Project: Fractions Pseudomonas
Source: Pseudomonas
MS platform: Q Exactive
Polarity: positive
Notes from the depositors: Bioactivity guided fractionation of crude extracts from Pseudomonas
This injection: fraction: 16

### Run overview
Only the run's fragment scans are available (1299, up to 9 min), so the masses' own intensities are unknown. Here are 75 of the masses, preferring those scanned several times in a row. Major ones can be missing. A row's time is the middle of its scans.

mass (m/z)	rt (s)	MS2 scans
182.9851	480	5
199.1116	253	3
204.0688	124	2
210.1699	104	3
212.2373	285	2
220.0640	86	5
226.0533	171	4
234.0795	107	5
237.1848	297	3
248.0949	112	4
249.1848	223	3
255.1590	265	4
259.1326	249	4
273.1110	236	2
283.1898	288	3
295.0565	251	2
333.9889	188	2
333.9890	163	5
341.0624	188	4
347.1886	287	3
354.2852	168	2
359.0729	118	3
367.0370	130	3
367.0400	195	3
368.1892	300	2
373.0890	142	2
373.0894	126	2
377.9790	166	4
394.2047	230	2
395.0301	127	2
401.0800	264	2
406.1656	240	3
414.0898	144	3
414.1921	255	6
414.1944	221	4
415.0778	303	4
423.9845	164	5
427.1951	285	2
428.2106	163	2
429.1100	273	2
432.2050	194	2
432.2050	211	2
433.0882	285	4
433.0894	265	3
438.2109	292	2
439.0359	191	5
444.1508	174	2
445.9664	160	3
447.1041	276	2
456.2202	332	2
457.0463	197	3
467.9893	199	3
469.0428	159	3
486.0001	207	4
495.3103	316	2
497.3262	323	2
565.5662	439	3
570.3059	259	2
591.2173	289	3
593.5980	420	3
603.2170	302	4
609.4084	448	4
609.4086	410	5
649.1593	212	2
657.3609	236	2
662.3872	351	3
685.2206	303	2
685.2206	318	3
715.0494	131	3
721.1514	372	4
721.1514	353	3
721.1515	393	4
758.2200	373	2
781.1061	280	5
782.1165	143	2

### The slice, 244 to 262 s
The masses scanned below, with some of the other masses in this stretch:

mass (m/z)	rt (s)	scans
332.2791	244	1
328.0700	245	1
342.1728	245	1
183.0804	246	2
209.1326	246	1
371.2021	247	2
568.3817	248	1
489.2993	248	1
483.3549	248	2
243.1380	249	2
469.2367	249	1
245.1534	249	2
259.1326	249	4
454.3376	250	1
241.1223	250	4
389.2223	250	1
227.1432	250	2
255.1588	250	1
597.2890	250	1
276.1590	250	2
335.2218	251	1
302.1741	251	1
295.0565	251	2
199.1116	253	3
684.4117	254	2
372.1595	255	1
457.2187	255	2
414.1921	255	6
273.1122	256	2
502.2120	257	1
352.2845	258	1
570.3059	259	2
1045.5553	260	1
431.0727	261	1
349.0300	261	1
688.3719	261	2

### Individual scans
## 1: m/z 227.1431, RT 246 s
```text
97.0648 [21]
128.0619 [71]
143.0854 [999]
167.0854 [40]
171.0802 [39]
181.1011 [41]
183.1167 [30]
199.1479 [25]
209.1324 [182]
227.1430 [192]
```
Composition C16H19O+; not identified further.
Peak formulas, by exact mass: 227.1430: C16H19O+ precursor; 209.1324: C16H17+; 181.1011: C14H13+; 167.0854: C13H11+; 143.0854: C11H11+

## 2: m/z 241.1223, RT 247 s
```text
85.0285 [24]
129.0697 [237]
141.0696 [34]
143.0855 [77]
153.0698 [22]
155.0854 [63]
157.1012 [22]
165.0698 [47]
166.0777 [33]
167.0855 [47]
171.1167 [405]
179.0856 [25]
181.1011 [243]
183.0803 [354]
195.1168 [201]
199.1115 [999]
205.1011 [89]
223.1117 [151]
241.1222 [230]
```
Composition C16H17O2+; not identified further.
Peak formulas, by exact mass: 241.1222: C16H17O2+ precursor; 223.1117: C16H15O+; 205.1011: C16H13+; 199.1115: C14H15O+; 195.1168: C15H15+; 183.0803: C13H11O+; 181.1011: C14H13+; 171.1167: C13H15+; 167.0855: C13H11+; 165.0698: C13H9+; 155.0854: C12H11+; 143.0855: C11H11+; 129.0697: C10H9+

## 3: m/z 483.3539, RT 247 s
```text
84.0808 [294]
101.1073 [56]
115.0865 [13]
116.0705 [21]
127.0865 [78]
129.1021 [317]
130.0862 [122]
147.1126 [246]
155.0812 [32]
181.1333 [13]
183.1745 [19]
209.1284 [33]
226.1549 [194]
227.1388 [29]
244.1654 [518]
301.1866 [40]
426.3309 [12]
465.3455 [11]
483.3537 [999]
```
Ion formula probably C25H47N4O5+.
Peak formulas, by exact mass: 483.3537: C25H47N4O5+ precursor; 301.1866: C13H25N4O4+; 244.1654: C11H22N3O3+; 227.1388: C11H19N2O3+; 226.1549: C11H20N3O2+; 209.1284: C11H17N2O2+; 155.0812: C7H11N2O2+; 147.1126: C6H15N2O2+; 130.0862: C6H12NO2+; 129.1021: C6H13N2O+; 127.0865: C6H11N2O+; 116.0705: C5H10NO2+; 101.1073: C5H13N2+; 84.0808: C5H10N+

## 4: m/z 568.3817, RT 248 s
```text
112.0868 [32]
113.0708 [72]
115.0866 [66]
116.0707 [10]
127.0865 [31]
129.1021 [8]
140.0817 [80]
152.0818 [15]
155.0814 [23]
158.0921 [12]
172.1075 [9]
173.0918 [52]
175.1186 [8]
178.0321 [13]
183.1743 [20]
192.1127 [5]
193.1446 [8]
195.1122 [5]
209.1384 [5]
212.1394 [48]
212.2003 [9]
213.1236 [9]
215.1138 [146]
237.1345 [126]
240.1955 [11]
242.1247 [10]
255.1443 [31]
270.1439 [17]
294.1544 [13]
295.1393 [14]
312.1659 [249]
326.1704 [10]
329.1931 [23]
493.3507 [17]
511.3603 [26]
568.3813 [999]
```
Small ions: 173.0918 C7H13N2O3+, 155.0814 C7H11N2O2+, 152.0818 C7H10N3O+, 140.0817 C6H10N3O+, 127.0865 C6H11N2O+, 115.0866 C5H11N2O+, 113.0708 C5H9N2O+, 112.0868 C5H10N3+. No confident formula. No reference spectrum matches.

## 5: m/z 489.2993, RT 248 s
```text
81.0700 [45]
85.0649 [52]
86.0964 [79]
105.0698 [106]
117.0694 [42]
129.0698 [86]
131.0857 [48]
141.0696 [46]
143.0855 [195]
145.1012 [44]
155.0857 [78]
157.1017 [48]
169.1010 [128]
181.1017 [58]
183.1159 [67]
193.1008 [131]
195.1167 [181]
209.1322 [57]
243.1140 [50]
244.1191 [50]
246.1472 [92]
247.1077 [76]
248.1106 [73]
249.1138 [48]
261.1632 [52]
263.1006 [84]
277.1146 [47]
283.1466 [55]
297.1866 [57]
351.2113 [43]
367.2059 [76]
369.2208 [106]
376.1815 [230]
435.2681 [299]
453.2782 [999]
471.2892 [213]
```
Ion formula probably C32H41O4+.
Peak formulas, by exact mass: 471.2892: C32H39O3+; 453.2782: C32H37O2+; 435.2681: C32H35O+; 369.2208: C27H29O+; 261.1632: C20H21+; 209.1322: C16H17+; 195.1167: C15H15+; 193.1008: C15H13+; 183.1159: C14H15+; 181.1017: C14H13+; 169.1010: C13H13+; 157.1017: C12H13+; 155.0857: C12H11+; 145.1012: C11H13+; 143.0855: C11H11+; 141.0696: C11H9+; 131.0857: C10H11+; 129.0698: C10H9+; 117.0694: C9H9+; 105.0698: C8H9+; 85.0649: C5H9O+; 81.0700: C6H9+

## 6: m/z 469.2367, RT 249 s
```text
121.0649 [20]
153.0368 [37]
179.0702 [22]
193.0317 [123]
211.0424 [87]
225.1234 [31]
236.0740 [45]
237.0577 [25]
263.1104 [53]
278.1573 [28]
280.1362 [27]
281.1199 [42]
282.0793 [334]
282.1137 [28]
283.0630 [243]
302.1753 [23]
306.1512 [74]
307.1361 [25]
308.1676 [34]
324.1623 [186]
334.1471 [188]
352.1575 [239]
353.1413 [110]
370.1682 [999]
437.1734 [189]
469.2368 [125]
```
Candidate ion formulas, none certain: C23H37N2O6S+ 0.61. Under C23H37N2O6S+: fragment formulas: 370.1682 C18H28NO5S+, 353.1413 C18H25O5S+, 352.1575 C18H26NO4S+, 334.1471 C18H24NO3S+, 324.1623 C17H26NO3S+, 306.1512 C17H24NO2S+, 283.0630 C13H15O5S+, 282.0793 C13H16NO4S+, 281.1199 C15H21O3S+, 263.1104 C15H19O2S+, 236.0740 C12H14NO2S+, 211.0424 C10H11O3S+, 193.0317 C10H9O2S+. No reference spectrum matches.

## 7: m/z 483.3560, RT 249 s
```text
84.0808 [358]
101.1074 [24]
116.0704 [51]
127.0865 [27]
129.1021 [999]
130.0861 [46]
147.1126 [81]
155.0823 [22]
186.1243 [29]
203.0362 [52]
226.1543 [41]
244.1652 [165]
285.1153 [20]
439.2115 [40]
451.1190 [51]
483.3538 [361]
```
Ion formula probably C25H47N4O5+.
Peak formulas, by exact mass: 483.3538: C25H47N4O5+ precursor; 244.1652: C11H22N3O3+; 226.1543: C11H20N3O2+; 147.1126: C6H15N2O2+; 130.0861: C6H12NO2+; 129.1021: C6H13N2O+; 116.0704: C5H10NO2+; 84.0808: C5H10N+

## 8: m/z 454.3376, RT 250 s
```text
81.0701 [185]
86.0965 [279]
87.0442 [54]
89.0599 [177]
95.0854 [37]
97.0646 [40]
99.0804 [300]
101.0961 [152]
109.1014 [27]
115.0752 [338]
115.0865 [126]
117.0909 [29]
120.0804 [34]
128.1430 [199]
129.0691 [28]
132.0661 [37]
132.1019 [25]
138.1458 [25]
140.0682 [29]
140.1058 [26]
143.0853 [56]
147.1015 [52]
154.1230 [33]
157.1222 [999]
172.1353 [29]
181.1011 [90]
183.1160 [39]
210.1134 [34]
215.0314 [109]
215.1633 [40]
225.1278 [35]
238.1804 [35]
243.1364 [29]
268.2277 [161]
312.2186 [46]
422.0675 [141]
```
Small ions: 157.1222 C9H17O2+, 147.1015 C7H15O3+, 143.0853 C11H11+, 128.1430 C8H18N+, 115.0865 C5H11N2O+, 115.0752 C6H11O2+, 101.0961 C6H13O+, 99.0804 C6H11O+, 89.0599 C4H9O2+, 87.0442 C4H7O2+, 86.0965 C5H12N+, 81.0701 C6H9+. Possible markers: 89.0599 (polyethylene glycol unit), 86.0965 (leucine or isoleucine immonium). Candidate ion formulas, none certain: C22H48NO8+ 0.40. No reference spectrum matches.

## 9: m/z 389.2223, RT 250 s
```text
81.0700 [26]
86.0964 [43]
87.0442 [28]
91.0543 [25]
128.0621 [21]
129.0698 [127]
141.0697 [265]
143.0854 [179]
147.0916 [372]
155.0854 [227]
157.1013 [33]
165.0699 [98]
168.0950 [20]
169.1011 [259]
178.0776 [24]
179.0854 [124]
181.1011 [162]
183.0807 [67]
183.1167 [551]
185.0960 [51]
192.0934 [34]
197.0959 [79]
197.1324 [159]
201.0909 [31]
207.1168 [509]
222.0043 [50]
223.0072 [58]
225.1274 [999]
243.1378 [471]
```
Candidate ion formulas, none certain: C25H29N2O2+ 0.69. If right, neutral C25H28N2O2, [M+H]+. Under C25H29N2O2+: assigned ions: 243.1378 C16H19O2+, 225.1274 C16H17O+, 207.1168 C16H15+, 197.1324 C15H17+, 197.0959 C14H13O+, 185.0960 C13H13O+, 183.1167 C14H15+, 183.0807 C13H11O+, 181.1011 C14H13+, 179.0854 C14H11+, 169.1011 C13H13+, 165.0699 C13H9+, 155.0854 C12H11+, 147.0916 C9H11N2+, 143.0854 C11H11+, 141.0697 C11H9+, 129.0698 C10H9+, 86.0964 C5H12N+. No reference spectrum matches.

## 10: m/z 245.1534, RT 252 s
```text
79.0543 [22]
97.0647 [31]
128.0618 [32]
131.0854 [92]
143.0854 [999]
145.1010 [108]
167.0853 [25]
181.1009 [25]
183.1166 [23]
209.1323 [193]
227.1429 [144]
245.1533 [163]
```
Composition C16H21O2+; not identified further.
Peak formulas, by exact mass: 245.1533: C16H21O2+ precursor; 227.1429: C16H19O+; 209.1323: C16H17+; 145.1010: C11H13+; 143.0854: C11H11+; 131.0854: C10H11+

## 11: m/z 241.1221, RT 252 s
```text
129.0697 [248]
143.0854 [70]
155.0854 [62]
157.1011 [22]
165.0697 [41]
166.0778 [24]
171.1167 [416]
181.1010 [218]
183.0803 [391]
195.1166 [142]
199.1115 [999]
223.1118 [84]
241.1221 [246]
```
Composition C16H17O2+; not identified further.
Peak formulas, by exact mass: 241.1221: C16H17O2+ precursor; 223.1118: C16H15O+; 199.1115: C14H15O+; 195.1166: C15H15+; 183.0803: C13H11O+; 181.1010: C14H13+; 171.1167: C13H15+; 165.0697: C13H9+; 155.0854: C12H11+; 143.0854: C11H11+; 129.0697: C10H9+

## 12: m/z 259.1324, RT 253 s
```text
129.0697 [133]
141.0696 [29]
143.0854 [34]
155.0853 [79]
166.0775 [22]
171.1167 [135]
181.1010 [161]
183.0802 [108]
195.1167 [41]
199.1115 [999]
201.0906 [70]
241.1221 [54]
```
Ion C16H19O3+, likely [M+H]+ of C16H18O3; structure open.
Peak formulas, by exact mass: 241.1221: C16H17O2+; 201.0906: C13H13O2+; 199.1115: C14H15O+; 195.1167: C15H15+; 183.0802: C13H11O+; 181.1010: C14H13+; 171.1167: C13H15+; 155.0853: C12H11+; 129.0697: C10H9+

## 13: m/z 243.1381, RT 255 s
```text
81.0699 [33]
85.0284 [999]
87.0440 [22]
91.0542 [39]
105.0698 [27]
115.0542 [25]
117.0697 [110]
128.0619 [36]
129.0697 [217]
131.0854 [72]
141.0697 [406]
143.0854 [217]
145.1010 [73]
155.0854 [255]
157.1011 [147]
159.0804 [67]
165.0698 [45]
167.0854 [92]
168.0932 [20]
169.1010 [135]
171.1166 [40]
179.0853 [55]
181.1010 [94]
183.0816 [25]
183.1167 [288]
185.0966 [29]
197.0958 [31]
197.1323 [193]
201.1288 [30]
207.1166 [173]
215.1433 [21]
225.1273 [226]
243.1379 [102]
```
Composition C16H19O2+; not identified further.
Peak formulas, by exact mass: 243.1379: C16H19O2+ precursor; 225.1273: C16H17O+; 207.1166: C16H15+; 197.1323: C15H17+; 183.1167: C14H15+; 181.1010: C14H13+; 179.0853: C14H11+; 169.1010: C13H13+; 167.0854: C13H11+; 165.0698: C13H9+; 159.0804: C11H11O+; 157.1011: C12H13+; 155.0854: C12H11+; 145.1010: C11H13+; 143.0854: C11H11+; 141.0697: C11H9+; 131.0854: C10H11+; 129.0697: C10H9+; 117.0697: C9H9+; 85.0284: C4H5O2+

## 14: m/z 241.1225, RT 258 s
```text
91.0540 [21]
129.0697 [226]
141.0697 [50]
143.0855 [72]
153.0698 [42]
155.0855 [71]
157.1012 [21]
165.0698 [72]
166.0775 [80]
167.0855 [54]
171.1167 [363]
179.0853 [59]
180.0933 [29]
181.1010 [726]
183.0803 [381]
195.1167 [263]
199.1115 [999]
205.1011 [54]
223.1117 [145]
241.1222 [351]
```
Composition C16H17O2+; not identified further.
Peak formulas, by exact mass: 241.1222: C16H17O2+ precursor; 223.1117: C16H15O+; 205.1011: C16H13+; 199.1115: C14H15O+; 195.1167: C15H15+; 183.0803: C13H11O+; 181.1010: C14H13+; 179.0853: C14H11+; 171.1167: C13H15+; 167.0855: C13H11+; 165.0698: C13H9+; 155.0855: C12H11+; 153.0698: C12H9+; 143.0855: C11H11+; 141.0697: C11H9+; 129.0697: C10H9+

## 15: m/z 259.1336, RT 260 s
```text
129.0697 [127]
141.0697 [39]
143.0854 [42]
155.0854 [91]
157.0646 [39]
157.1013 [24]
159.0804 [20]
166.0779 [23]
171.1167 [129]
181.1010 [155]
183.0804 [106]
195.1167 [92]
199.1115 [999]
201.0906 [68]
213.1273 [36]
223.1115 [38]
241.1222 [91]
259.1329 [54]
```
Composition C16H19O3+; not identified further.
Peak formulas, by exact mass: 259.1329: C16H19O3+ precursor; 241.1222: C16H17O2+; 201.0906: C13H13O2+; 199.1115: C14H15O+; 195.1167: C15H15+; 183.0804: C13H11O+; 181.1010: C14H13+; 171.1167: C13H15+; 155.0854: C12H11+; 143.0854: C11H11+; 129.0697: C10H9+

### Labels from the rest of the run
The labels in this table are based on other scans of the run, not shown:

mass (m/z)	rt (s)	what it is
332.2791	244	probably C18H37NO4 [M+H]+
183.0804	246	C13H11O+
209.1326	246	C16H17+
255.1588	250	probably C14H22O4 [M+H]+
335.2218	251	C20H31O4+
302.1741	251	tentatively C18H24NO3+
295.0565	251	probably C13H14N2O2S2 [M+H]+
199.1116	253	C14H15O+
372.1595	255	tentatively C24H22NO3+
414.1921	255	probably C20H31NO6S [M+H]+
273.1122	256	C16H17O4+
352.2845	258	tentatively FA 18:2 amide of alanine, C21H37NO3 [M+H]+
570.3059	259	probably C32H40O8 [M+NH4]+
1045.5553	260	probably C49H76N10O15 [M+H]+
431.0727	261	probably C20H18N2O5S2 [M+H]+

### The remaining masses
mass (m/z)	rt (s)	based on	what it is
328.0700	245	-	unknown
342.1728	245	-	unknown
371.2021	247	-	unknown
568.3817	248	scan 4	unknown
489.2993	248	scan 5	tentatively C32H41O4+
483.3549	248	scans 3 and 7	tentatively C25H47N4O5+
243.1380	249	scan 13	C16H19O2+
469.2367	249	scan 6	unknown
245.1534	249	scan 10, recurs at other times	C16H21O2+ (perhaps background, or a peak's tail)
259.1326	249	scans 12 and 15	probably C16H18O3 [M+H]+
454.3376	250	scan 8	unknown
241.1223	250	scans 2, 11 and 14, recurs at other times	C16H17O2+ (perhaps background, or a peak's tail)
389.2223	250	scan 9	unknown
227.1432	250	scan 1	C16H19O+
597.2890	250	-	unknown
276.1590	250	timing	probably [M+NH4]+ of the molecule that gives 259.1326 (C16H18O3)
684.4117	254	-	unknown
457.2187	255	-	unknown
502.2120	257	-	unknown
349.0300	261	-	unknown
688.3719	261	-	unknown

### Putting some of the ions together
- At 249 s, 2 masses probably come from one molecule, C16H18O3: 259.1326 [M+H]+ and 276.1590 [M+NH4]+.